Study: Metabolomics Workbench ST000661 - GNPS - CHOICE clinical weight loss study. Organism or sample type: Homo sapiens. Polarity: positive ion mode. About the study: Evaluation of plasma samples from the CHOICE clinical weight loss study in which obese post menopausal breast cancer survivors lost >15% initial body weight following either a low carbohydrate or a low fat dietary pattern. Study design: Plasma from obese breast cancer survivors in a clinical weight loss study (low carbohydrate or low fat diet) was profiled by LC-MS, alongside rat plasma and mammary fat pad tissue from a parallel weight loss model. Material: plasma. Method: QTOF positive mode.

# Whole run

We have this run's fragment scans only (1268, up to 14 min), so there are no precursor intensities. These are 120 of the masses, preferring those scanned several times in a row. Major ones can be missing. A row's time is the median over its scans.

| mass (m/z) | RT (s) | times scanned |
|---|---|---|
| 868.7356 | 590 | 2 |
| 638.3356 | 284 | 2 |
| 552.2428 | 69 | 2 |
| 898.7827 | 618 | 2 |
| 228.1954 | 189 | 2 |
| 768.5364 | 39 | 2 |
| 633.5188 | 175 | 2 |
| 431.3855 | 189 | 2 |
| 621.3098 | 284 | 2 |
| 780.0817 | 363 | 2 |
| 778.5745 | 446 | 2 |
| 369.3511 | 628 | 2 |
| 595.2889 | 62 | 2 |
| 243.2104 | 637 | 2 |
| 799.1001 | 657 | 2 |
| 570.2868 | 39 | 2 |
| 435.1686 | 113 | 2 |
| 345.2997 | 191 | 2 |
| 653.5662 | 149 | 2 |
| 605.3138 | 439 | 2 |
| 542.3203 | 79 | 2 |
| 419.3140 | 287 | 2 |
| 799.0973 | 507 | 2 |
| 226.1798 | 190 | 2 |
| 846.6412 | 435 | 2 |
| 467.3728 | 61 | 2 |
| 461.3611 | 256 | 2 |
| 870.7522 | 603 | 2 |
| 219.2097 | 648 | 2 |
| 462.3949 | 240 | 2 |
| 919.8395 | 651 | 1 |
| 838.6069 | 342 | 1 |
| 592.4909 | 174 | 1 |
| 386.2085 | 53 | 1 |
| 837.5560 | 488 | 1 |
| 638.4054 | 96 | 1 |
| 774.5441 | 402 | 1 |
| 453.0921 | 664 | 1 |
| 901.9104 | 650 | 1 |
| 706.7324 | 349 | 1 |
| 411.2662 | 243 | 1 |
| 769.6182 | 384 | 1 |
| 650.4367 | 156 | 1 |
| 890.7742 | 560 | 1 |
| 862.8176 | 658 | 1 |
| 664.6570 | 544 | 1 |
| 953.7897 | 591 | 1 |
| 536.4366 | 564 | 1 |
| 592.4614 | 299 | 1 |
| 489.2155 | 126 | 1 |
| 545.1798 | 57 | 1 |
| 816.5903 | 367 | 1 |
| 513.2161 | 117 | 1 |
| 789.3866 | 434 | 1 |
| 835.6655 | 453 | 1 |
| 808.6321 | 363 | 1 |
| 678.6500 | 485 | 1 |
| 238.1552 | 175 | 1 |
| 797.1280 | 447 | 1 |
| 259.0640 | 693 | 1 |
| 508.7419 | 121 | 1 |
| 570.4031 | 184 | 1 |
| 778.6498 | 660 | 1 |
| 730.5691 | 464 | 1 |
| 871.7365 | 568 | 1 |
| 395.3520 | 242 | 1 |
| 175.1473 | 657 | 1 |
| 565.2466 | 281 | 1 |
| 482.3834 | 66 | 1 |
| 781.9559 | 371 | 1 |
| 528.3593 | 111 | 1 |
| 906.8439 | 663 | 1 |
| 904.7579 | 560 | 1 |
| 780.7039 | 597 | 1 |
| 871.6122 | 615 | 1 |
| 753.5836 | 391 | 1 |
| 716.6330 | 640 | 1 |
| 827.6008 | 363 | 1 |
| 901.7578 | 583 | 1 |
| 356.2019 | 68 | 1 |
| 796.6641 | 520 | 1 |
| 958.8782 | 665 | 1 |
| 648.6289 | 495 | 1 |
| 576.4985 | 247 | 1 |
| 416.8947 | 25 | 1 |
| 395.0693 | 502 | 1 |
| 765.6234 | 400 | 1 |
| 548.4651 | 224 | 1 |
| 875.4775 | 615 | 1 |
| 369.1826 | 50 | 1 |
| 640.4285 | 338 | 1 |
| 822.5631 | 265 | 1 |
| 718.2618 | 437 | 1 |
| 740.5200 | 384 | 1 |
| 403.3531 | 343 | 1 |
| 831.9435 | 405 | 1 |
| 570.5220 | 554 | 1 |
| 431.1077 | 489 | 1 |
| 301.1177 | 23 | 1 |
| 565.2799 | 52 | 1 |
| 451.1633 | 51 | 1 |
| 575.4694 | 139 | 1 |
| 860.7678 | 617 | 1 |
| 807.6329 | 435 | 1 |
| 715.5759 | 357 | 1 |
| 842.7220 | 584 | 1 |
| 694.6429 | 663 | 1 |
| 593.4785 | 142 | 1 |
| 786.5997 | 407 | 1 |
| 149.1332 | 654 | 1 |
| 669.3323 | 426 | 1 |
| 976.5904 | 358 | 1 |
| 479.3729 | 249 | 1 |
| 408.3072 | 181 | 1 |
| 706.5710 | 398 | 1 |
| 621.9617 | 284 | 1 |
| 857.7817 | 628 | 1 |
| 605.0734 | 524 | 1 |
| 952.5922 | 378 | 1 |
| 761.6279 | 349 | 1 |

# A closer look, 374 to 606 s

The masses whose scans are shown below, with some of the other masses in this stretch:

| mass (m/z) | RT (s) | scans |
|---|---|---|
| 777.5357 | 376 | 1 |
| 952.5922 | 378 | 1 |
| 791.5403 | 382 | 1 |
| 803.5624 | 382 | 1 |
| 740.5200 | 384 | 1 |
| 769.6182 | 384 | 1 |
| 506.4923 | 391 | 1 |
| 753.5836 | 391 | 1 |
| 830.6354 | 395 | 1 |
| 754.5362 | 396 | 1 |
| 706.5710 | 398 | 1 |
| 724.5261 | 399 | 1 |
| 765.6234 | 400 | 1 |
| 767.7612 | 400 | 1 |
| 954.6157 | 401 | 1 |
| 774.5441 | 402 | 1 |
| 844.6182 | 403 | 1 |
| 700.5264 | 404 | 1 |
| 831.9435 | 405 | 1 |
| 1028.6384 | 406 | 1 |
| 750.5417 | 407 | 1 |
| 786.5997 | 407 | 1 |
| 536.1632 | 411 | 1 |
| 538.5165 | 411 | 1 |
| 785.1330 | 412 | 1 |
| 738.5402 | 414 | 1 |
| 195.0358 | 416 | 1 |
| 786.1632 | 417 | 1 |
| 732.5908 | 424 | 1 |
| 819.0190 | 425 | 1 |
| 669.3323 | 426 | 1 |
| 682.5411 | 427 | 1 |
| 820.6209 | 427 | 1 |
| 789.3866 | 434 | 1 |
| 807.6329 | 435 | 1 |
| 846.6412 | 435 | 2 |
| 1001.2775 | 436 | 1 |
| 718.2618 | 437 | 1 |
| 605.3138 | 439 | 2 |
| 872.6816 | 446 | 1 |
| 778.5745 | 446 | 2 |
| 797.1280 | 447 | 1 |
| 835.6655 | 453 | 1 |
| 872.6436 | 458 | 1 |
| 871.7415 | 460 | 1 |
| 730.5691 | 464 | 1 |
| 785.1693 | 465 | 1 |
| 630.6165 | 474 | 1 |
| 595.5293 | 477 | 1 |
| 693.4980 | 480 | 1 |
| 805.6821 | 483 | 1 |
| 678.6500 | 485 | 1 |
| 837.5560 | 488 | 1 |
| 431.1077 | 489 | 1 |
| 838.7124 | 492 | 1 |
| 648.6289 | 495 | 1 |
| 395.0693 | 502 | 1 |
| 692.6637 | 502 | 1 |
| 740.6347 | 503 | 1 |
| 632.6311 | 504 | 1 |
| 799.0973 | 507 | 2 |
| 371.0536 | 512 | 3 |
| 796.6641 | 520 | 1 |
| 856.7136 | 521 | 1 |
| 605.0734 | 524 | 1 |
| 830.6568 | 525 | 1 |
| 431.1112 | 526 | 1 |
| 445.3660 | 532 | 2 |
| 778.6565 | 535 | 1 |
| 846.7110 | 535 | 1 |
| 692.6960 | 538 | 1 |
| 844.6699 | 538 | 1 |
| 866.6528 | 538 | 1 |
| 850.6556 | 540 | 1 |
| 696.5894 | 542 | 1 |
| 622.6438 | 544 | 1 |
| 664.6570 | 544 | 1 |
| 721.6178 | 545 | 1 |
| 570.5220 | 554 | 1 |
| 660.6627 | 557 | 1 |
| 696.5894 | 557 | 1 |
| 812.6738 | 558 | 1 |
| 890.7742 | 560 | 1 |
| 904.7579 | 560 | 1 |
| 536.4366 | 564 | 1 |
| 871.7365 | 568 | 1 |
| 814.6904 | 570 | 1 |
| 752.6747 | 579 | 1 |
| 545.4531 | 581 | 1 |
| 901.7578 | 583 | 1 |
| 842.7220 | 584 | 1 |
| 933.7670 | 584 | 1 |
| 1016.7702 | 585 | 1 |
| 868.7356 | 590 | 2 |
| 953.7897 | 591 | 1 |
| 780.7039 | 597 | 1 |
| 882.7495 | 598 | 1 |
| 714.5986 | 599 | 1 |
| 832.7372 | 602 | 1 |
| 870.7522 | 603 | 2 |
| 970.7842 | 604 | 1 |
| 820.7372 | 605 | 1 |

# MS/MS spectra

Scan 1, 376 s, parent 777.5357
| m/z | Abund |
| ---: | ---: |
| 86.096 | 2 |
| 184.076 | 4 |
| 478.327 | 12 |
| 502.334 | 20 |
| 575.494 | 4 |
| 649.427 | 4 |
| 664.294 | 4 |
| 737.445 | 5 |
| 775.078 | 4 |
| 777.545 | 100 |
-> Tentative composition C40H78N2O10P+. A better scan would help confirm this.

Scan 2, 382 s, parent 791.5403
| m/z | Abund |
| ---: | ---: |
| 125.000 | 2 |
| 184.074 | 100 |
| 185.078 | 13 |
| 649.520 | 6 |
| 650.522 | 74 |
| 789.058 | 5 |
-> Composition C45H77NO8P+; not identified further. (p = 0.91) Class: Glycerophospholipids. The selected precursor is its M+1 isotope peak.

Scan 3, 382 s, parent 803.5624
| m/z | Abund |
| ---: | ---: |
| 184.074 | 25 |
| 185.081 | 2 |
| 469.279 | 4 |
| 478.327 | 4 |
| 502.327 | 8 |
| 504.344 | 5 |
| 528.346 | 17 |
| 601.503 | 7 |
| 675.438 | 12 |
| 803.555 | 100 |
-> Tentative composition C43H81NO10P+. The selected precursor is its M+1 isotope peak. (p = 0.51)

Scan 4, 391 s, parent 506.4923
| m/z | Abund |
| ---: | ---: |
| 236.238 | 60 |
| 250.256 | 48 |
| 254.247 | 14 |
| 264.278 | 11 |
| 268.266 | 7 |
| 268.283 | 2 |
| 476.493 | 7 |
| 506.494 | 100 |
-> A weak lead: Cer 33:1;O2, C33H65NO3, [M+H-H2O]+. A better scan would help confirm this. (p = 0.53).
Assigned peaks: 506.494 C33H64NO2+ precursor; 254.247 C16H32NO+; 236.238 C16H30N+

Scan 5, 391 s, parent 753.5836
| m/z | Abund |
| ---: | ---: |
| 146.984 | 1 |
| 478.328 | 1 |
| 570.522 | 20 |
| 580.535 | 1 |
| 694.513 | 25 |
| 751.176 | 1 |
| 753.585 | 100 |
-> Ion C41H83N2NaO6P+, likely [M+Na]+ of C41H83N2O6P; structure open. (p = 0.86). Class: Sphingolipids.
Assigned peaks: 753.585 C41H83N2NaO6P+ precursor; 694.513 C38H74NNaO6P+ (loss of C3H9N)

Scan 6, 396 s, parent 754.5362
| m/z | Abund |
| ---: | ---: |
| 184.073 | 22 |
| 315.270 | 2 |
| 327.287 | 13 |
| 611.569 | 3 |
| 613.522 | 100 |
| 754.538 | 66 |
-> Composition C42H77NO8P+; not identified further. (p = 1.00). Class: Glycerophospholipids.
Assigned peaks: 754.538 C42H77NO8P+ precursor; 613.522 C40H69O4+; 184.073 C5H15NO4P+

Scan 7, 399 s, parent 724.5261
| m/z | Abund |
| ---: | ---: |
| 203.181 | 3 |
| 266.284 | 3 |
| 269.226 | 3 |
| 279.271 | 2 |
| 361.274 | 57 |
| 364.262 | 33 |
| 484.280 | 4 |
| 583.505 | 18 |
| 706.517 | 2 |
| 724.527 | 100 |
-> A weak lead: PE O-36:5, C41H74NO7P, [M+H]+. (p = 0.59).
Assigned peaks: 724.527 C41H75NO7P+ precursor; 364.262 C18H39NO4P+; 361.274 C23H37O3+; 269.226 C20H29+; 266.284 C18H36N+

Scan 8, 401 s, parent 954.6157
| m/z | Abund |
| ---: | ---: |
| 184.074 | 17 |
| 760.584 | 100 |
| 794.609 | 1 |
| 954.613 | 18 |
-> Tentative composition C53H90NNaO10P+. Another ion of the same compound would help confirm this.

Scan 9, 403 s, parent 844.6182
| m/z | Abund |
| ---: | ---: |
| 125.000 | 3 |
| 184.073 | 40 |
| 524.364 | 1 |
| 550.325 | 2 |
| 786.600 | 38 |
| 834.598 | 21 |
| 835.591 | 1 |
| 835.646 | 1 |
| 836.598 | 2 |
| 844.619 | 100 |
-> Tentative composition C48H88NNaO7P+. A better scan would help confirm this.

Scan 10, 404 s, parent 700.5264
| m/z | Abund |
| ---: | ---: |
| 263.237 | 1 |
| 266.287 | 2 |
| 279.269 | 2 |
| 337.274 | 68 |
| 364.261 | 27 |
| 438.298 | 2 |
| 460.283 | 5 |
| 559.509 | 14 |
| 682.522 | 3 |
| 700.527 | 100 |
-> A weak lead: PE O-34:3, C39H74NO7P, [M+H]+. (p = 0.58).
Assigned peaks: 700.527 C39H75NO7P+ precursor; 559.509 C37H67O3+; 460.283 C23H43NO6P+; 364.261 C18H39NO4P+; 337.274 C21H37O3+

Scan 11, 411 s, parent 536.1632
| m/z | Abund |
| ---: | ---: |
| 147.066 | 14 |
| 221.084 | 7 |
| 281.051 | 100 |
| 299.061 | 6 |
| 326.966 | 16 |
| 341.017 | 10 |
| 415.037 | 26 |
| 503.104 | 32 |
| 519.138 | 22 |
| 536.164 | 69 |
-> Likely siloxane background ion. (p = 0.95)

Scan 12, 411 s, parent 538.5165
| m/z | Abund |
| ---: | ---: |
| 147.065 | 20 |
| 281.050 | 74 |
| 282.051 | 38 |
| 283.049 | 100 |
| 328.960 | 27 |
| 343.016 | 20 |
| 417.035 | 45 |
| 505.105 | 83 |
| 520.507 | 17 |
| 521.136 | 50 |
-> Composition C34H68NO3+; not identified further. Some main peaks are unassigned, so the spectrum may be mixed.

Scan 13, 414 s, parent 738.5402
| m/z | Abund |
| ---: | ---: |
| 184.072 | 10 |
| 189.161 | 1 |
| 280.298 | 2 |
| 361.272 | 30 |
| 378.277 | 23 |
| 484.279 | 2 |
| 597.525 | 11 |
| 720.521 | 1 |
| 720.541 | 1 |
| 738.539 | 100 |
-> Ranked ion formulas (unconfirmed): C40H78NNaO7P+ 0.27; C44H72N3O6+ 0.11. Neutral losses: C2H8NO4P to 597.525.

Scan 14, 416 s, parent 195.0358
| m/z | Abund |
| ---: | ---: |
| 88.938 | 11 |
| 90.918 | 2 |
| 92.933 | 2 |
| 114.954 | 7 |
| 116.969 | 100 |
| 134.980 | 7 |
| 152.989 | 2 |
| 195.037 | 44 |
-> Likely inorganic or metal-containing ion. (p = 0.80)

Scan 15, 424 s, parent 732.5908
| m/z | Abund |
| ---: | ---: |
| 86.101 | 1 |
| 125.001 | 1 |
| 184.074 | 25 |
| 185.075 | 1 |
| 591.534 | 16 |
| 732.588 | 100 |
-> ether phosphatidylcholine; PC O-33:1; C41H82NO7P; [M+H]+.
Assigned peaks: 732.588 C41H83NO7P+ precursor; 591.534 C38H71O4+; 184.074 C5H15NO4P+

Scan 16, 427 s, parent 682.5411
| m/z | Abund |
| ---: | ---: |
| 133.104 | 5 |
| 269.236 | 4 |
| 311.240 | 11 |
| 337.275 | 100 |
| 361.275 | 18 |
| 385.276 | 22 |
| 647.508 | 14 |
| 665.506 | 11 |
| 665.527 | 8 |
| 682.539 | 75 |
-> [M+NH4]+ of DG 40:8, C43H68O5 (rule-based lipid annotation).
Assigned peaks: 682.539 C43H72NO5+ precursor; 385.276 C25H37O3+; 361.275 C23H37O3+; 337.275 C21H37O3+

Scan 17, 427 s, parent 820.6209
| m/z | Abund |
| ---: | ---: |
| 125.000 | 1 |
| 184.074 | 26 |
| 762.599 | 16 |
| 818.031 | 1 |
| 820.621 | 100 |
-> Ion C48H87NO7P+, likely [M+H]+ of C48H86NO7P; structure open. (p = 0.94). Class: Glycerophospholipids.
Assigned peaks: 820.621 C48H87NO7P+ precursor; 184.074 C5H15NO4P+

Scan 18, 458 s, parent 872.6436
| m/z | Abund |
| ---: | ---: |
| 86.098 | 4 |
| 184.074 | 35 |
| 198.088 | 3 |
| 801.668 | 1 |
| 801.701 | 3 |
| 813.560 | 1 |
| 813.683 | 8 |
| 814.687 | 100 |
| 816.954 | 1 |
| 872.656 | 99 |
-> Tentative composition C50H92NNaO7P+.

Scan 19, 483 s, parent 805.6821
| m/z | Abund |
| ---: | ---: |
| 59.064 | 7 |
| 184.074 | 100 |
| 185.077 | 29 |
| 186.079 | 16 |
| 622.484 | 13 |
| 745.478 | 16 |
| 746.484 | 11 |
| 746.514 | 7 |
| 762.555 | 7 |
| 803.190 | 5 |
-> Tentative composition C45H94N2O7P+. (p = 0.74).
Assigned peaks: 622.484 C33H69NO7P+; 184.074 C5H15NO4P+

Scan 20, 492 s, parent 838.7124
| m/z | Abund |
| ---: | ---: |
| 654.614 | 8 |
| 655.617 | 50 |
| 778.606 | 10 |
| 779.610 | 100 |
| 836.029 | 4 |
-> Tentative composition C49H97N3O5P+. Another ion of the same compound would help confirm this.

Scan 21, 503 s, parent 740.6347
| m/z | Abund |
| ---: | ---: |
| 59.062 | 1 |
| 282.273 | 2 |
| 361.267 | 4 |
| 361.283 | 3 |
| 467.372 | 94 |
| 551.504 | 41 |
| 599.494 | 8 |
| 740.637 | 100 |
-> Tentative composition C44H86NO7+.
Assigned peaks: 740.637 C44H86NO7+ precursor; 551.504 C35H67O4+; 467.372 C28H51O5+

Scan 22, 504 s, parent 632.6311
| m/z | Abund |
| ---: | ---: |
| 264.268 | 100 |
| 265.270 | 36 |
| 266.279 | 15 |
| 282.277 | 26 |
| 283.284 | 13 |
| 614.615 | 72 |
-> Composition C42H82NO2+; not identified further. A better scan would help confirm this.

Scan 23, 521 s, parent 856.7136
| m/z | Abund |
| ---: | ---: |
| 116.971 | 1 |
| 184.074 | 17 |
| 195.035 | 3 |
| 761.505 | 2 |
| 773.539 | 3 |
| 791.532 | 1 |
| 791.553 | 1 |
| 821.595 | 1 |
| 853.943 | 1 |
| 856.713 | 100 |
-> Level 3: PC O-42:2 | C50H98NO7P | [M+H]+.
Assigned peaks: 856.713 C50H99NO7P+ precursor; 184.074 C5H15NO4P+

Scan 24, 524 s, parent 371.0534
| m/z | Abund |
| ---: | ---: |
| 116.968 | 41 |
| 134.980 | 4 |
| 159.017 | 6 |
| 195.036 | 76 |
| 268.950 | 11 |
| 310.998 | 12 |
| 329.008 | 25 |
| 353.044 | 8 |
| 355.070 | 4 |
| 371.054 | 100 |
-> Likely metal adduct ion. (p = 0.78)

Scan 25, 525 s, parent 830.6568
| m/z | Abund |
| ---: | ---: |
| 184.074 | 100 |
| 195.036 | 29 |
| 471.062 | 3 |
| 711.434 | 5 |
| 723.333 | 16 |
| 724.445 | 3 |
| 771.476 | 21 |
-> [M+H]+ of PC 39:1, C47H92NO8P (rule-based lipid annotation). Only the total of carbons and double bonds is known.
Assigned peaks: 184.074 C5H15NO4P+

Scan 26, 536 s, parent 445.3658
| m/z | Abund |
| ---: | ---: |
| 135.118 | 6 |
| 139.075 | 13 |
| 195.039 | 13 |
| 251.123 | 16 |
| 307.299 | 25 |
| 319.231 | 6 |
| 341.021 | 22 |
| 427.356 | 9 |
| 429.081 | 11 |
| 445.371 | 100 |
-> Tentative composition C29H49O3+.

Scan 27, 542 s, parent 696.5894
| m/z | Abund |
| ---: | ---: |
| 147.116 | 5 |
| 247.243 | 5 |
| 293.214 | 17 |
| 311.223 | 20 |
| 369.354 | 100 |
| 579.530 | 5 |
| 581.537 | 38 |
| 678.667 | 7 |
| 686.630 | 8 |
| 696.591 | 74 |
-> Composition C45H78NO4+; not identified further. (p = 0.99). Class: Steroids and steroid derivatives.
Assigned peaks: 696.591 C45H78NO4+ precursor; 369.354 C27H45+; 311.223 C18H31O4+; 293.214 C21H27N+•; 247.243 C18H31+

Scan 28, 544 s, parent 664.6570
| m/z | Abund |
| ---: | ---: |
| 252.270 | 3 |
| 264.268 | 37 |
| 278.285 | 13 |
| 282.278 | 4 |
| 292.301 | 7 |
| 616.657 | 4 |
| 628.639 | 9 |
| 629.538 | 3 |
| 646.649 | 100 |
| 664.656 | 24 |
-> Cer 43:1;O2, C43H85NO3, [M+H]+; ceramide by its class-specific fragments.
Assigned peaks: 664.656 C43H86NO3+ precursor; 646.649 C43H84NO2+ (loss of H2O); 628.639 C43H82NO+ (loss of 2 H2O); 292.301 C20H38N+; 278.285 C19H36N+; 264.268 C18H34N+

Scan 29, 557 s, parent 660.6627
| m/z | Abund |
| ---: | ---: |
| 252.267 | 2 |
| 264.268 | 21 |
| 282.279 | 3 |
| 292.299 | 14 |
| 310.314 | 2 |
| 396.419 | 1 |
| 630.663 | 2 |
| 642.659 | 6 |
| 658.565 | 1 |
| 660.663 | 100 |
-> Composition C44H86NO2+; not identified further. (p = 1.00). Class: Sphingolipids.
Assigned peaks: 660.663 C44H86NO2+ precursor; 396.419 C26H54NO+; 292.299 C20H38N+; 282.279 C18H36NO+; 264.268 C18H34N+

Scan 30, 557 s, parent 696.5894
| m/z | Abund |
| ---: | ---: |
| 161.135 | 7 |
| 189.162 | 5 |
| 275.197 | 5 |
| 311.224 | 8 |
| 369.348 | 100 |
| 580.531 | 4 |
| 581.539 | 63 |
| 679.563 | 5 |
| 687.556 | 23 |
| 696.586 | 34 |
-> Tentative composition C45H78NO4+.

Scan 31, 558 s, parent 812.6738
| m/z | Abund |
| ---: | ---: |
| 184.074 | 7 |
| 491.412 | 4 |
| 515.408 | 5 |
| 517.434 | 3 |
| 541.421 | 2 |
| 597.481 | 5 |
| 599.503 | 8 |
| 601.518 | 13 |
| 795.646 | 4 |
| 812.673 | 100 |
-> Formula only (level 4): ion C51H90NO6+; adduct uncertain.
Assigned peaks: 812.673 C51H90NO6+ precursor; 795.646 C51H87O6+ (loss of NH3); 601.518 C39H69O4+; 599.503 C39H67O4+; 515.408 C33H55O4+; 491.412 C31H55O4+

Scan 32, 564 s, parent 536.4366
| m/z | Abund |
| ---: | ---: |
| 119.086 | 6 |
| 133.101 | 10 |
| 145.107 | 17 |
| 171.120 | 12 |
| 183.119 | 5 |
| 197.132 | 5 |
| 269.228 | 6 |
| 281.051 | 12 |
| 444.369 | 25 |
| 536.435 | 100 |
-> Low-mass fragments fit 133.101 C10H13+, 119.086 C9H11+.

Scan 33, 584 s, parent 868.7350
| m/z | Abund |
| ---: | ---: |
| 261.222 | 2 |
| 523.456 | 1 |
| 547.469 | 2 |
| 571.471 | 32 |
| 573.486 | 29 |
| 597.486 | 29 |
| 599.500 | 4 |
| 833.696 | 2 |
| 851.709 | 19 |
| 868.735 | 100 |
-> Level 3: TG 52:6 | C55H94O6 | [M+NH4]+.
Assigned peaks: 868.735 C55H98NO6+ precursor; 851.709 C55H95O6+ (loss of NH3); 597.486 C39H65O4+; 573.486 C37H65O4+; 571.471 C37H63O4+; 261.222 C18H29O+

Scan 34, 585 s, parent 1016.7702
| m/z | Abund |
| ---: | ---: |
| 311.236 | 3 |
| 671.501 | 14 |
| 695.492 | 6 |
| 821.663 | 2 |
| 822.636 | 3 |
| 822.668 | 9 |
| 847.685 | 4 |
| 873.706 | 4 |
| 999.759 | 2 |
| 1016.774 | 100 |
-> Tentative composition C65H103NNaO6+. Another ion of the same compound would help confirm this. (p = 0.51).
Assigned peaks: 1016.774 C65H103NNaO6+ precursor; 873.706 C59H94NaO3+

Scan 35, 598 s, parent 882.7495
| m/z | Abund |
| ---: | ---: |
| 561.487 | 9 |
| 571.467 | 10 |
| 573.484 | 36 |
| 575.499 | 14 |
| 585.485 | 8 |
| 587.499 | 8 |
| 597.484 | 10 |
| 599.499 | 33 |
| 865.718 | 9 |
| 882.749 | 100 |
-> Formula only (level 4): ion C56H100NO6+; adduct uncertain.
Assigned peaks: 882.749 C56H100NO6+ precursor; 585.485 C38H65O4+; 561.487 C36H65O4+

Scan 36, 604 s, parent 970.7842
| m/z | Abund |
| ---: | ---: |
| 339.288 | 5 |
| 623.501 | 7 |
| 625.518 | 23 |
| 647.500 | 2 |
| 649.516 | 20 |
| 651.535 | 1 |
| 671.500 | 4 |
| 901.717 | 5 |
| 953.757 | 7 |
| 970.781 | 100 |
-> Composition C63H104NO6+; not identified further. (p = 0.99). Class: Glycerolipids.
Assigned peaks: 970.781 C63H104NO6+ precursor; 953.757 C63H101O6+ (loss of NH3); 901.717 C58H95NO6+•; 651.535 C43H71O4+; 625.518 C41H69O4+; 623.501 C41H67O4+; 339.288 C21H39O3+

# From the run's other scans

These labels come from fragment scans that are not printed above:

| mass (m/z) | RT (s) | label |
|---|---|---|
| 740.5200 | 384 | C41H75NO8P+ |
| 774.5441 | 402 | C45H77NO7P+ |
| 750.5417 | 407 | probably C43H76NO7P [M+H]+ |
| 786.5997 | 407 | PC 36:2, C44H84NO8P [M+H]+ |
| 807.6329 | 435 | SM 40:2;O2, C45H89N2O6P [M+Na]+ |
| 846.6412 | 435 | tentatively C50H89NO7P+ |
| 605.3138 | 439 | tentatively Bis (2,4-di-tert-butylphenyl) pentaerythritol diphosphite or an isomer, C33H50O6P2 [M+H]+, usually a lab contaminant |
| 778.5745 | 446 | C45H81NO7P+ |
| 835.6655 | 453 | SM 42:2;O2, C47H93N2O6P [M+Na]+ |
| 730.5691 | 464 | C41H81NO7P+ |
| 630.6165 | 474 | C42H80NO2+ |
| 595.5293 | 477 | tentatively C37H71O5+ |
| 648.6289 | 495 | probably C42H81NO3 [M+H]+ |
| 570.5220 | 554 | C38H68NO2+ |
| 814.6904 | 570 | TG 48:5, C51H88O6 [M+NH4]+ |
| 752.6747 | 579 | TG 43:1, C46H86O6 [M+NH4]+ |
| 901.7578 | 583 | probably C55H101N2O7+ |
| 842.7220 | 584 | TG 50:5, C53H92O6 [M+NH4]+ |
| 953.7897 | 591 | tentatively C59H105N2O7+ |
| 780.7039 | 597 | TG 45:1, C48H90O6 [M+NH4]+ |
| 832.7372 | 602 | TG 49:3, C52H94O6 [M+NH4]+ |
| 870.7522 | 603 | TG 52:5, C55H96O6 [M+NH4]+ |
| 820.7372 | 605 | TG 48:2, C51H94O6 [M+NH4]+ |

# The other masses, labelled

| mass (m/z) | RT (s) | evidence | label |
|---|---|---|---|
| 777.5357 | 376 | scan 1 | tentatively C40H78N2O10P+ |
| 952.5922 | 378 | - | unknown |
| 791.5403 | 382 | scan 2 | perhaps an isotope peak of C45H77NO8P+ |
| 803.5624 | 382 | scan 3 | perhaps an isotope peak of C43H81NO10P+ |
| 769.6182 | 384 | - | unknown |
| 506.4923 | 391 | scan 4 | tentatively Cer 33:1;O2, C33H65NO3 [M+H-H2O]+ |
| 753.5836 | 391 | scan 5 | probably C41H83N2O6P [M+Na]+ |
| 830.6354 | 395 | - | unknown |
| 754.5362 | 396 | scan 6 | C42H77NO8P+ |
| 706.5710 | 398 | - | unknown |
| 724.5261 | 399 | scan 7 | tentatively PE O-36:5, C41H74NO7P [M+H]+ |
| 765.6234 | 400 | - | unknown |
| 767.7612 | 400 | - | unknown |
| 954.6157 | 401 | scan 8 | tentatively C53H90NNaO10P+ |
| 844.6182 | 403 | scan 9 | tentatively C48H88NNaO7P+ |
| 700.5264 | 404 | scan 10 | tentatively PE O-34:3, C39H74NO7P [M+H]+ |
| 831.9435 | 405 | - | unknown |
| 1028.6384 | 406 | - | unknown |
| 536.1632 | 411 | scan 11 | probably a siloxane background ion |
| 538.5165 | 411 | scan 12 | probably C34H68NO3+ (the spectrum may be mixed) |
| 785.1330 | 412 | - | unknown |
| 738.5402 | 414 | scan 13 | unknown |
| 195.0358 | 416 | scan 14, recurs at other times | probably an inorganic or metal-containing ion (perhaps background, or a peak's tail) |
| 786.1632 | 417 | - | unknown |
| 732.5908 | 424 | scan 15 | PC O-33:1, C41H82NO7P [M+H]+ |
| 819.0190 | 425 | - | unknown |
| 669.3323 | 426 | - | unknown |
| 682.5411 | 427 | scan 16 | DG 40:8, C43H68O5 [M+NH4]+ |
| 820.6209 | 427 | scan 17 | probably C48H86NO7P [M+H]+ |
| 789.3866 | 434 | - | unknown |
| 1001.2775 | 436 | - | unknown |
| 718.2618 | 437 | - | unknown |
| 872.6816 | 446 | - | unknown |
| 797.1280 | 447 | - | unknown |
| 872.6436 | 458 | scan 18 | tentatively C50H92NNaO7P+ |
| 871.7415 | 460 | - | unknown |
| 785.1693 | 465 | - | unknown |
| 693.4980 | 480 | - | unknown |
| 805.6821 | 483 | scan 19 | tentatively C45H94N2O7P+ |
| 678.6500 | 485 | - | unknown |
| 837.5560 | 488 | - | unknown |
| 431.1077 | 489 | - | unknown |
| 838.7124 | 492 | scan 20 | tentatively C49H97N3O5P+ |
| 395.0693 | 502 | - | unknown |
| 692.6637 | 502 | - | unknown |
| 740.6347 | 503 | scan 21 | tentatively C44H86NO7+ |
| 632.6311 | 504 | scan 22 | probably C42H82NO2+ |
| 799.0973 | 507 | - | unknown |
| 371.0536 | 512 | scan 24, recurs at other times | probably a metal adduct ion (perhaps background, or a peak's tail) |
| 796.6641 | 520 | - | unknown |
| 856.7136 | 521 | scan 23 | PC O-42:2, C50H98NO7P [M+H]+ |
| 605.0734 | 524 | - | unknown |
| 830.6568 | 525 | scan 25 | PC 39:1, C47H92NO8P [M+H]+ |
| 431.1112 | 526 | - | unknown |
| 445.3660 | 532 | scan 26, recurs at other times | tentatively C29H49O3+ (perhaps background, or a peak's tail) |
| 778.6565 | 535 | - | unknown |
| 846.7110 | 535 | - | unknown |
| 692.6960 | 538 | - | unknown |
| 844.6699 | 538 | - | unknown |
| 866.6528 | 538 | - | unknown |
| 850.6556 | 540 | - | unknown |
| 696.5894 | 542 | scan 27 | C45H78NO4+ |
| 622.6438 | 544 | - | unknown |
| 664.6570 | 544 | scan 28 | Cer 43:1;O2, C43H85NO3 [M+H]+ |
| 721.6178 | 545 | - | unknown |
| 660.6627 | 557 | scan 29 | C44H86NO2+ |
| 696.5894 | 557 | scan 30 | tentatively C45H78NO4+ |
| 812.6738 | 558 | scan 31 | C51H90NO6+ |
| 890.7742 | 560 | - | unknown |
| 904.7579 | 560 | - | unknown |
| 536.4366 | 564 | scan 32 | unknown |
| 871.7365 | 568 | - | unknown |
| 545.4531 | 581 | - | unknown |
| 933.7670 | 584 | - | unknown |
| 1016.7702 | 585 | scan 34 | tentatively C65H103NNaO6+ |
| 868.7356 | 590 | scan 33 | TG 52:6, C55H94O6 [M+NH4]+ |
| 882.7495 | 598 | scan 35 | C56H100NO6+ |
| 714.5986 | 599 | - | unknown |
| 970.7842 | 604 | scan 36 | C63H104NO6+ |